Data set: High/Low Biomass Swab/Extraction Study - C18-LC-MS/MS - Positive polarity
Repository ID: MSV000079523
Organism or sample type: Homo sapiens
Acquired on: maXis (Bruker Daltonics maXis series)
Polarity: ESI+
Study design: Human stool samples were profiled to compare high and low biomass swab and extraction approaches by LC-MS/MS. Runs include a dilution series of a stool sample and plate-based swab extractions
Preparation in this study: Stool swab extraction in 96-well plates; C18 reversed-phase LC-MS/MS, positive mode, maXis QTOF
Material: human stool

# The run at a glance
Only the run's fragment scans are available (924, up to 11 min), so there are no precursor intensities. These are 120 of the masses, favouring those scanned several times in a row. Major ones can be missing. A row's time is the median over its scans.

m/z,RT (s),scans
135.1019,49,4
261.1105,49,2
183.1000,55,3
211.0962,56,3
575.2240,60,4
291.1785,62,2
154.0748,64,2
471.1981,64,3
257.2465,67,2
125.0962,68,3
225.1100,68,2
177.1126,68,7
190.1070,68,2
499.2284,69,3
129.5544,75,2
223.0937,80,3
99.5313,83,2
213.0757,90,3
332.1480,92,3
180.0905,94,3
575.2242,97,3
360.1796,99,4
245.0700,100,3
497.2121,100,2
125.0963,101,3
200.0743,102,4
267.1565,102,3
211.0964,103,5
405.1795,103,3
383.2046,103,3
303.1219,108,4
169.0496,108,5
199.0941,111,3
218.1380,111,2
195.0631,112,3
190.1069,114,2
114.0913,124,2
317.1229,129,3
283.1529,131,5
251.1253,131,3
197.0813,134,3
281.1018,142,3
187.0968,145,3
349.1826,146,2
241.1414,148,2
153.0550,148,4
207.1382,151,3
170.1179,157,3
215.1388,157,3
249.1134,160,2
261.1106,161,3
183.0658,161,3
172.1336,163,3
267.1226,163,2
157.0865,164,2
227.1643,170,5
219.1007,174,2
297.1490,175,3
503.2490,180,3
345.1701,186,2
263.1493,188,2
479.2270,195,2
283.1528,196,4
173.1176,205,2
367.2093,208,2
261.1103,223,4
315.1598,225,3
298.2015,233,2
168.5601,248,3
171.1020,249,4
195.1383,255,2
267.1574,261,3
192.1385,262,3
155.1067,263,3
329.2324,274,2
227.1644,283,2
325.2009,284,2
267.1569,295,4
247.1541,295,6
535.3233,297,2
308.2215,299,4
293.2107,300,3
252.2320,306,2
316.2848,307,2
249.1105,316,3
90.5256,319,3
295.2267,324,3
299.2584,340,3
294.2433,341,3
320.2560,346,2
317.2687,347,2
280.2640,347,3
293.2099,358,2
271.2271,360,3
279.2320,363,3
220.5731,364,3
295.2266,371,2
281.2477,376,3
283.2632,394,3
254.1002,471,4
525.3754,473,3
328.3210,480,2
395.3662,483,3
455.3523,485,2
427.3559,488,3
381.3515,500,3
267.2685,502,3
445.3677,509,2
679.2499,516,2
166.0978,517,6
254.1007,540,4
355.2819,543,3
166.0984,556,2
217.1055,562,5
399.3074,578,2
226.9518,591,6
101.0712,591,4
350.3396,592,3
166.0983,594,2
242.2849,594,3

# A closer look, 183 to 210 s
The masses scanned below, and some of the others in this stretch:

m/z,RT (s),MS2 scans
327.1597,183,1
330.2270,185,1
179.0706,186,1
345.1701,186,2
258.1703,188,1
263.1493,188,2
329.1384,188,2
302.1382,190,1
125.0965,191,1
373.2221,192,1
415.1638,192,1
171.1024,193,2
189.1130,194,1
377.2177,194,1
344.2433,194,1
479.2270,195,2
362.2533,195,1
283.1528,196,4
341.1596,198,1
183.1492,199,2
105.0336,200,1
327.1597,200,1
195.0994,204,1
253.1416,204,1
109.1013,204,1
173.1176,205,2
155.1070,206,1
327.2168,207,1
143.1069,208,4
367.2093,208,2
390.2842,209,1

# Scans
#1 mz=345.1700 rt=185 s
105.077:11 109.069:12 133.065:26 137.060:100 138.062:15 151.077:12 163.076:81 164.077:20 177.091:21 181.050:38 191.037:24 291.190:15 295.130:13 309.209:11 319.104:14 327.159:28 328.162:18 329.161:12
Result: Ion formula C20H25O5+; adduct and structure open.
Annotated peaks:
  133.065 C9H9O+
  137.060 C8H9O2+
  151.077 C9H11O2+ loss of C11H14O3
  163.076 C10H11O2+ loss of C10H14O3
  177.091 C11H13O2+ loss of C9H12O3
  181.050 C9H9O4+ loss of C11H16O
  327.159 C20H23O4+ loss of H2O

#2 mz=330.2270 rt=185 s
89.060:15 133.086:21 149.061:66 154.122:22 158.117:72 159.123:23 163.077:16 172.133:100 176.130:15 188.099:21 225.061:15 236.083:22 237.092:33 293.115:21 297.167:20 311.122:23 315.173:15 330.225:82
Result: Tentative composition C17H32NO5+.

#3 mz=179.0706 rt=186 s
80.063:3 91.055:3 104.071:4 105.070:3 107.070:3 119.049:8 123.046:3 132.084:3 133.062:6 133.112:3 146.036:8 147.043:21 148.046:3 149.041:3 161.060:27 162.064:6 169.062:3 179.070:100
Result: Likely formula C10H10O3 ([M+H]+, ion C10H11O3+).
Possible structures for C10H10O3 [M+H]+ (probability):
  3-(3-hydroxy-4-methoxyphenyl)prop-2-enal, COc1ccc(C=CC=O)cc1O, p=0.20
  Coniferyl aldehyde, COc1cc(C=CC=O)ccc1O, p=0.12
  3-(2-hydroxy-3-methoxyphenyl)prop-2-enal, COc1cccc(C=CC=O)c1O, p=0.05
  not listed, p=0.63
Annotated peaks:
  91.055 C7H7+ loss of C3H4O3
  105.070 C8H9+ loss of C2H2O3
  119.049 C8H7O+ loss of C2H4O2
  147.043 C9H7O2+ loss of CH4O
  161.060 C10H9O2+ loss of H2O
  179.070 C10H11O3+ precursor

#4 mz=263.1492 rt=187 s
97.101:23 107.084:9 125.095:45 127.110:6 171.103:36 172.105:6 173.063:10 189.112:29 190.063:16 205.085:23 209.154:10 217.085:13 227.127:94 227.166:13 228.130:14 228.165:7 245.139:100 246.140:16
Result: Likely formula C12H22O6 ([M+H]+, ion C12H23O6+). Class: Hydroxy acids and derivatives.
Annotated peaks:
  97.101 C7H13+ loss of C5H10O6
  125.095 C8H13O+ loss of C4H10O5
  171.103 C9H15O3+ loss of C3H8O3
  189.112 C9H17O4+ loss of C3H6O2
  227.127 C12H19O4+ loss of 2 H2O
  245.139 C12H21O5+ loss of H2O

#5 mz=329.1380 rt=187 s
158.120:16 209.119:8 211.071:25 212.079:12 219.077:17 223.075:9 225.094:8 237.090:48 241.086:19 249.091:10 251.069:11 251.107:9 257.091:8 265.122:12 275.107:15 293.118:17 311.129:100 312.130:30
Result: Likely formula C19H20O5 ([M+H]+, ion C19H21O5+).
Annotated peaks:
  209.119 C12H17O3+ loss of C7H4O2
  223.075 C15H11O2+ loss of C4H10O3
  237.090 C16H13O2+ loss of C3H8O3
  241.086 C15H13O3+ loss of C4H8O2
  249.091 C17H13O2+
  251.069 C16H11O3+
  251.107 C17H15O2+ loss of C2H6O3
  265.122 C18H17O2+ loss of CH2O2 + H2O
  275.107 C19H15O2+ loss of 3 H2O
  293.118 C19H17O3+ loss of 2 H2O
  311.129 C19H19O4+ loss of H2O

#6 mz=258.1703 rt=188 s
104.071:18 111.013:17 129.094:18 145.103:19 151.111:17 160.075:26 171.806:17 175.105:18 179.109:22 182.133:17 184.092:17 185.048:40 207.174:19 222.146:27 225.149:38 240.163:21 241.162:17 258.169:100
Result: Tentative composition C13H24NO4+. Much of the strong signal is not assigned to this ion.

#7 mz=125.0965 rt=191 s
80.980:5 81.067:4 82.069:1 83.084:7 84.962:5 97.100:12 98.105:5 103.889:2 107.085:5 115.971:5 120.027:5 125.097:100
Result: Likely formula C8H12O ([M+H]+, ion C8H13O+).

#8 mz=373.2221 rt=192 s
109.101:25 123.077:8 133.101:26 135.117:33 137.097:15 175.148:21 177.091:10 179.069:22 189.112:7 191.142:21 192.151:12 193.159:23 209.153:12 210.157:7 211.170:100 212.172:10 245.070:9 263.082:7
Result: Likely formula C19H32O7 ([M+H]+, ion C19H33O7+).
Annotated peaks:
  109.101 C8H13+
  133.101 C10H13+
  135.117 C10H15+
  137.097 C9H13O+
  175.148 C13H19+ loss of C6H14O7
  177.091 C11H13O2+
  179.069 C10H11O3+
  189.112 C9H17O4+ loss of C10H16O3
  191.142 C13H19O+ loss of C6H14O6
  193.159 C13H21O+ loss of C6H12O6
  209.153 C13H21O2+ loss of C6H12O5
  211.170 C13H23O2+ loss of C6H10O5

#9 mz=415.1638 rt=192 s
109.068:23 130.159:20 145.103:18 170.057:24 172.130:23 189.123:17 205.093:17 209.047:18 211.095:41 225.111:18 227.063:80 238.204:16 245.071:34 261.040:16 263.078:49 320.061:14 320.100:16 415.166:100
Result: Small ions: 130.159 C8H20N+. No confident formula. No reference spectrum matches.

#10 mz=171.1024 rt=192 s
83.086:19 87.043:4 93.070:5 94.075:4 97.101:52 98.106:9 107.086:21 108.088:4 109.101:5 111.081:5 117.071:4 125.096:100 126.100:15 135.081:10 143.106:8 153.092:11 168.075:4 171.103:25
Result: Ion formula C9H15O3+; adduct and structure open.
Annotated peaks:
  83.086 C6H11+ loss of C3H4O3
  93.070 C7H9+ loss of C2H6O3
  97.101 C7H13+ loss of C2H2O3
  107.086 C8H11+ loss of CH2O2 + H2O
  109.101 C8H13+ loss of CH2O3
  111.081 C7H11O+ loss of C2H4O2
  125.096 C8H13O+ loss of CH2O2
  135.081 C9H11O+ loss of 2 H2O
  143.106 C8H15O2+ loss of CO
  153.092 C9H13O2+ loss of H2O
  171.103 C9H15O3+ precursor

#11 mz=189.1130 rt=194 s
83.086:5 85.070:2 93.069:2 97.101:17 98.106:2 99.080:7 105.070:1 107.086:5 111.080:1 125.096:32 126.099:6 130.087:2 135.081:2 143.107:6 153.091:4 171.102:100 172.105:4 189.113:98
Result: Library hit: Azelaic acid; C9H16O4; [M+H]+; O=C(O)CCCCCCCC(=O)O. In shorthand, FA 9:1;O2. Compound class: Lipids and lipid-like molecules / Fatty Acyls.
Annotated peaks:
  83.086 C6H11+ loss of C3H6O4
  93.069 C7H9+
  97.101 C7H13+ loss of C2H4O4
  107.086 C8H11+
  111.080 C7H11O+ loss of C2H6O3
  125.096 C8H13O+ loss of CH2O2 + H2O
  135.081 C9H11O+ loss of 3 H2O
  143.107 C8H15O2+ loss of CH2O2
  153.091 C9H13O2+ loss of 2 H2O
  171.102 C9H15O3+ loss of H2O
  189.113 C9H17O4+ precursor

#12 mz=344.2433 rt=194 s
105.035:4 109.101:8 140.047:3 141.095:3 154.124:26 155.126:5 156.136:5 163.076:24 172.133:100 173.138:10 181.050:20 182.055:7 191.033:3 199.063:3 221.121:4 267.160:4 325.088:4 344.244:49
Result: Tentative composition C18H34NO5+.
Annotated peaks:
  105.035 C7H5O+
  109.101 C8H13+
  154.124 C9H16NO+ loss of C9H18O4
  163.076 C10H11O2+
  172.133 C9H18NO2+ loss of C9H16O3
  181.050 C9H9O4+
  344.244 C18H34NO5+ precursor

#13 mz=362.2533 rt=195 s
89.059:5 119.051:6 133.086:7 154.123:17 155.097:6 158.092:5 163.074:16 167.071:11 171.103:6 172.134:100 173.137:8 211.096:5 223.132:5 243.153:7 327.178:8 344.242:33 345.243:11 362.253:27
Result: Ion C18H36NO6+; neutral C18H35NO6, RDBE 2; structure open.
Annotated peaks:
  89.059 C4H9O2+
  119.051 C8H7O+
  133.086 C6H13O3+
  154.123 C9H16NO+
  163.074 C10H11O2+
  167.071 C9H11O3+
  171.103 C9H15O3+ loss of C9H21NO3
  172.134 C9H18NO2+ loss of C9H18O4
  344.242 C18H34NO5+ loss of H2O
  362.253 C18H36NO6+ precursor

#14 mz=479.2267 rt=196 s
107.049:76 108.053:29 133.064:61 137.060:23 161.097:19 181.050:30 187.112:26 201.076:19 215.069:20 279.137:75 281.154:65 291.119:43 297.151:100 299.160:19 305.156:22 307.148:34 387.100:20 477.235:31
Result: Tentative composition C25H35O9+. A better scan would help confirm this.

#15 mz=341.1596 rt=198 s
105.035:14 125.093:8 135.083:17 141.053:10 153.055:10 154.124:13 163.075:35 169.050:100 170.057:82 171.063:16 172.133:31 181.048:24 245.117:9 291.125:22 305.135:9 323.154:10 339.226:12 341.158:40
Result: Likely formula C17H24O7 ([M+H]+, ion C17H25O7+). A better scan would help confirm this.
Annotated peaks:
  105.035 C7H5O+
  153.055 C8H9O3+ loss of C9H16O4
  163.075 C10H11O2+ loss of C7H14O5
  169.050 C8H9O4+ loss of C9H16O3
  181.048 C9H9O4+ loss of C8H16O3
  245.117 C15H17O3+
  291.125 C16H19O5+
  341.158 C17H25O7+ precursor

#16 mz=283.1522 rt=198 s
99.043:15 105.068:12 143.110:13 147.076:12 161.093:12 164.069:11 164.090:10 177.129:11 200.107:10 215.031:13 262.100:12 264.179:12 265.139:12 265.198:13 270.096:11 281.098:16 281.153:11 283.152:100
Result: Tentative composition C15H23O5+. A better scan would help confirm this.

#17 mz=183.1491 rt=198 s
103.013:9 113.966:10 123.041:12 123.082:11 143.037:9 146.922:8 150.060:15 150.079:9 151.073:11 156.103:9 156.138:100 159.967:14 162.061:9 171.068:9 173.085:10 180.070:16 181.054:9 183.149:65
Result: Likely formula C10H18N2O ([M+H]+, ion C10H19N2O+). A better scan would help confirm this.
Annotated peaks:
  156.138 C9H18NO+ loss of HCN
  183.149 C10H19N2O+ precursor

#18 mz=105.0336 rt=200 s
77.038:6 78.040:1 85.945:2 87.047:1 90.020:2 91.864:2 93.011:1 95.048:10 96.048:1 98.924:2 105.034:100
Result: Ion formula C7H5O+; adduct and structure open. A better scan would help confirm this.

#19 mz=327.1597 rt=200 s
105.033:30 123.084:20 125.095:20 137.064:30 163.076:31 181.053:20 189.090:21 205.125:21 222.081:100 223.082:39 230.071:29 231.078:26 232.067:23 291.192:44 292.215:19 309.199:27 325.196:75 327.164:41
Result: No confident formula. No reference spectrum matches.

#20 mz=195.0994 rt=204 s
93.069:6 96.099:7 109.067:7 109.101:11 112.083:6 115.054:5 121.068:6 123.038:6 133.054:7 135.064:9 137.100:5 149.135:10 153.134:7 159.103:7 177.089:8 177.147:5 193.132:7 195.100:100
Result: Ion formula C9H16NaO3+; adduct and structure open. This ion alone may not settle the call.

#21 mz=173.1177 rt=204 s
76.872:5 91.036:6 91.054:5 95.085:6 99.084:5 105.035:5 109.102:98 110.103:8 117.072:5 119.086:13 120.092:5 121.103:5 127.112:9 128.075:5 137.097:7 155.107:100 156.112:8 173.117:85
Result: Likely formula C9H16O3 ([M+H]+, ion C9H17O3+).
Annotated peaks:
  91.054 C7H7+
  95.085 C7H11+ loss of C2H6O3
  109.102 C8H13+ loss of CH2O2 + H2O
  119.086 C9H11+ loss of 3 H2O
  127.112 C8H15O+ loss of CH2O2
  137.097 C9H13O+ loss of 2 H2O
  155.107 C9H15O2+ loss of H2O
  173.117 C9H17O3+ precursor

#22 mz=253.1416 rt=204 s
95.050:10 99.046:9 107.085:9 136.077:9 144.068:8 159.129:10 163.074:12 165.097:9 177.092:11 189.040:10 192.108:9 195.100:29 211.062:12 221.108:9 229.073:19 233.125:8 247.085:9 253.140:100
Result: Mass differences fit C6H10O4 to 107.085. No confident formula. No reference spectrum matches.

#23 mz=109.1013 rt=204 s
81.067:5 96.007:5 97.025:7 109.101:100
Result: Tentative composition C8H13+. May be an in-source fragment.

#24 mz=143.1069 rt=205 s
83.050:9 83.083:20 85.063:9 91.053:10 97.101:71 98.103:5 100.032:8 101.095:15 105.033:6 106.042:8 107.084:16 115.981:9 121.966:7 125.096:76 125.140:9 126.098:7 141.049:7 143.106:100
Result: Ion formula C8H15O2+; adduct and structure open. A better scan would help confirm this.
Possible structures for C8H14O2 [M+H]+ (probability):
  CCCC1CCCC(=O)O1, p=0.06
  Cyclohexylacetic acid, O=C(O)CC1CCCCC1, p=0.04
  4-butyloxolan-2-one, CCCCC1COC(=O)C1, p=0.04
  gamma-Octanolactone, CCCCC1CCC(=O)O1, p=0.03
  not listed, p=0.83
Annotated peaks:
  83.050 C5H7O+ loss of C3H8O
  91.053 C7H7+
  97.101 C7H13+ loss of CH2O2
  101.095 C6H13O+ loss of C2H2O
  125.096 C8H13O+ loss of H2O
  143.106 C8H15O2+ precursor

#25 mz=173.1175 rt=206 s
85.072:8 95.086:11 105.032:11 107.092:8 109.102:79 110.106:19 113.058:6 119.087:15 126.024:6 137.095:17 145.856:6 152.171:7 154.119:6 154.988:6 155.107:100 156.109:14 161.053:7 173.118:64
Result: Likely formula C9H16O3 ([M+H]+, ion C9H17O3+). A better scan would help confirm this.
Annotated peaks:
  95.086 C7H11+ loss of C2H6O3
  109.102 C8H13+ loss of CH2O2 + H2O
  119.087 C9H11+ loss of 3 H2O
  137.095 C9H13O+ loss of 2 H2O
  155.107 C9H15O2+ loss of H2O
  173.118 C9H17O3+ precursor

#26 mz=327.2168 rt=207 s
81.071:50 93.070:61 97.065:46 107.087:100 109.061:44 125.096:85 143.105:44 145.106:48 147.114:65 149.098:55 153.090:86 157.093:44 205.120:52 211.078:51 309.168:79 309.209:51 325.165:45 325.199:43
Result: Tentative composition C18H31O5+. Much of the strong signal is not assigned to this ion.

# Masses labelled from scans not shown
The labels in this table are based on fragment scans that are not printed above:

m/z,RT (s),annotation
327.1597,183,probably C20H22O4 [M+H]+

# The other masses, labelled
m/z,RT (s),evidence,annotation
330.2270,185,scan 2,tentatively C17H32NO5+
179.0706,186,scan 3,probably C10H10O3 [M+H]+
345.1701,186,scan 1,C20H25O5+
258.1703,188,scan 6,tentatively C13H24NO4+ (the spectrum may be mixed)
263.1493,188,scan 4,probably C12H22O6 [M+H]+
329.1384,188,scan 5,probably C19H20O5 [M+H]+
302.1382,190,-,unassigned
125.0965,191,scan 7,probably C8H12O [M+H]+
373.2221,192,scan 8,probably C19H32O7 [M+H]+
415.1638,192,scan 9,unassigned
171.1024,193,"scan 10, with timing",probably [M+H-H2O]+ of the molecule that gives 189.1130 (putatively Azelaic acid)
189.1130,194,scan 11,"putatively Azelaic acid, C9H16O4 [M+H]+"
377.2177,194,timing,probably [2M+H]+ of the molecule that gives 189.1130 (putatively Azelaic acid)
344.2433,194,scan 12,tentatively C18H34NO5+
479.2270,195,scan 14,tentatively C25H35O9+
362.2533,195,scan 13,C18H36NO6+
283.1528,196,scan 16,tentatively C15H23O5+
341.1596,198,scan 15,probably C17H24O7 [M+H]+
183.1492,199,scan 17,probably C10H18N2O [M+H]+
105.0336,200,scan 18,probably C7H5O+
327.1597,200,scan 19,unassigned
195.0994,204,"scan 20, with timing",probably [M+Na]+ of the molecule that gives 173.1176 (C9H16O3)
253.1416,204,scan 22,unassigned
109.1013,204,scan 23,tentatively C8H13+
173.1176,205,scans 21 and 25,probably C9H16O3 [M+H]+
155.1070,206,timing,probably [M+H-H2O]+ of the molecule that gives 173.1176 (C9H16O3)
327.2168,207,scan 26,tentatively C18H31O5+ (the spectrum may be mixed)
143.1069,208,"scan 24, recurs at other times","probably C8H15O2+ (perhaps background, or a peak's tail)"
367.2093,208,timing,probably [2M+Na]+ of the molecule that gives 173.1176 (C9H16O3)
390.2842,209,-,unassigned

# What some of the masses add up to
- At 194 s, 3 masses probably come from one molecule, putatively Azelaic acid (C9H16O4): 189.1130 [M+H]+, 171.1024 [M+H-H2O]+ and 377.2177 [2M+H]+.
- At 205 s, 4 masses probably come from one molecule, C9H16O3: 173.1176 [M+H]+, 195.0994 [M+Na]+, 155.1070 [M+H-H2O]+ and 367.2093 [2M+Na]+.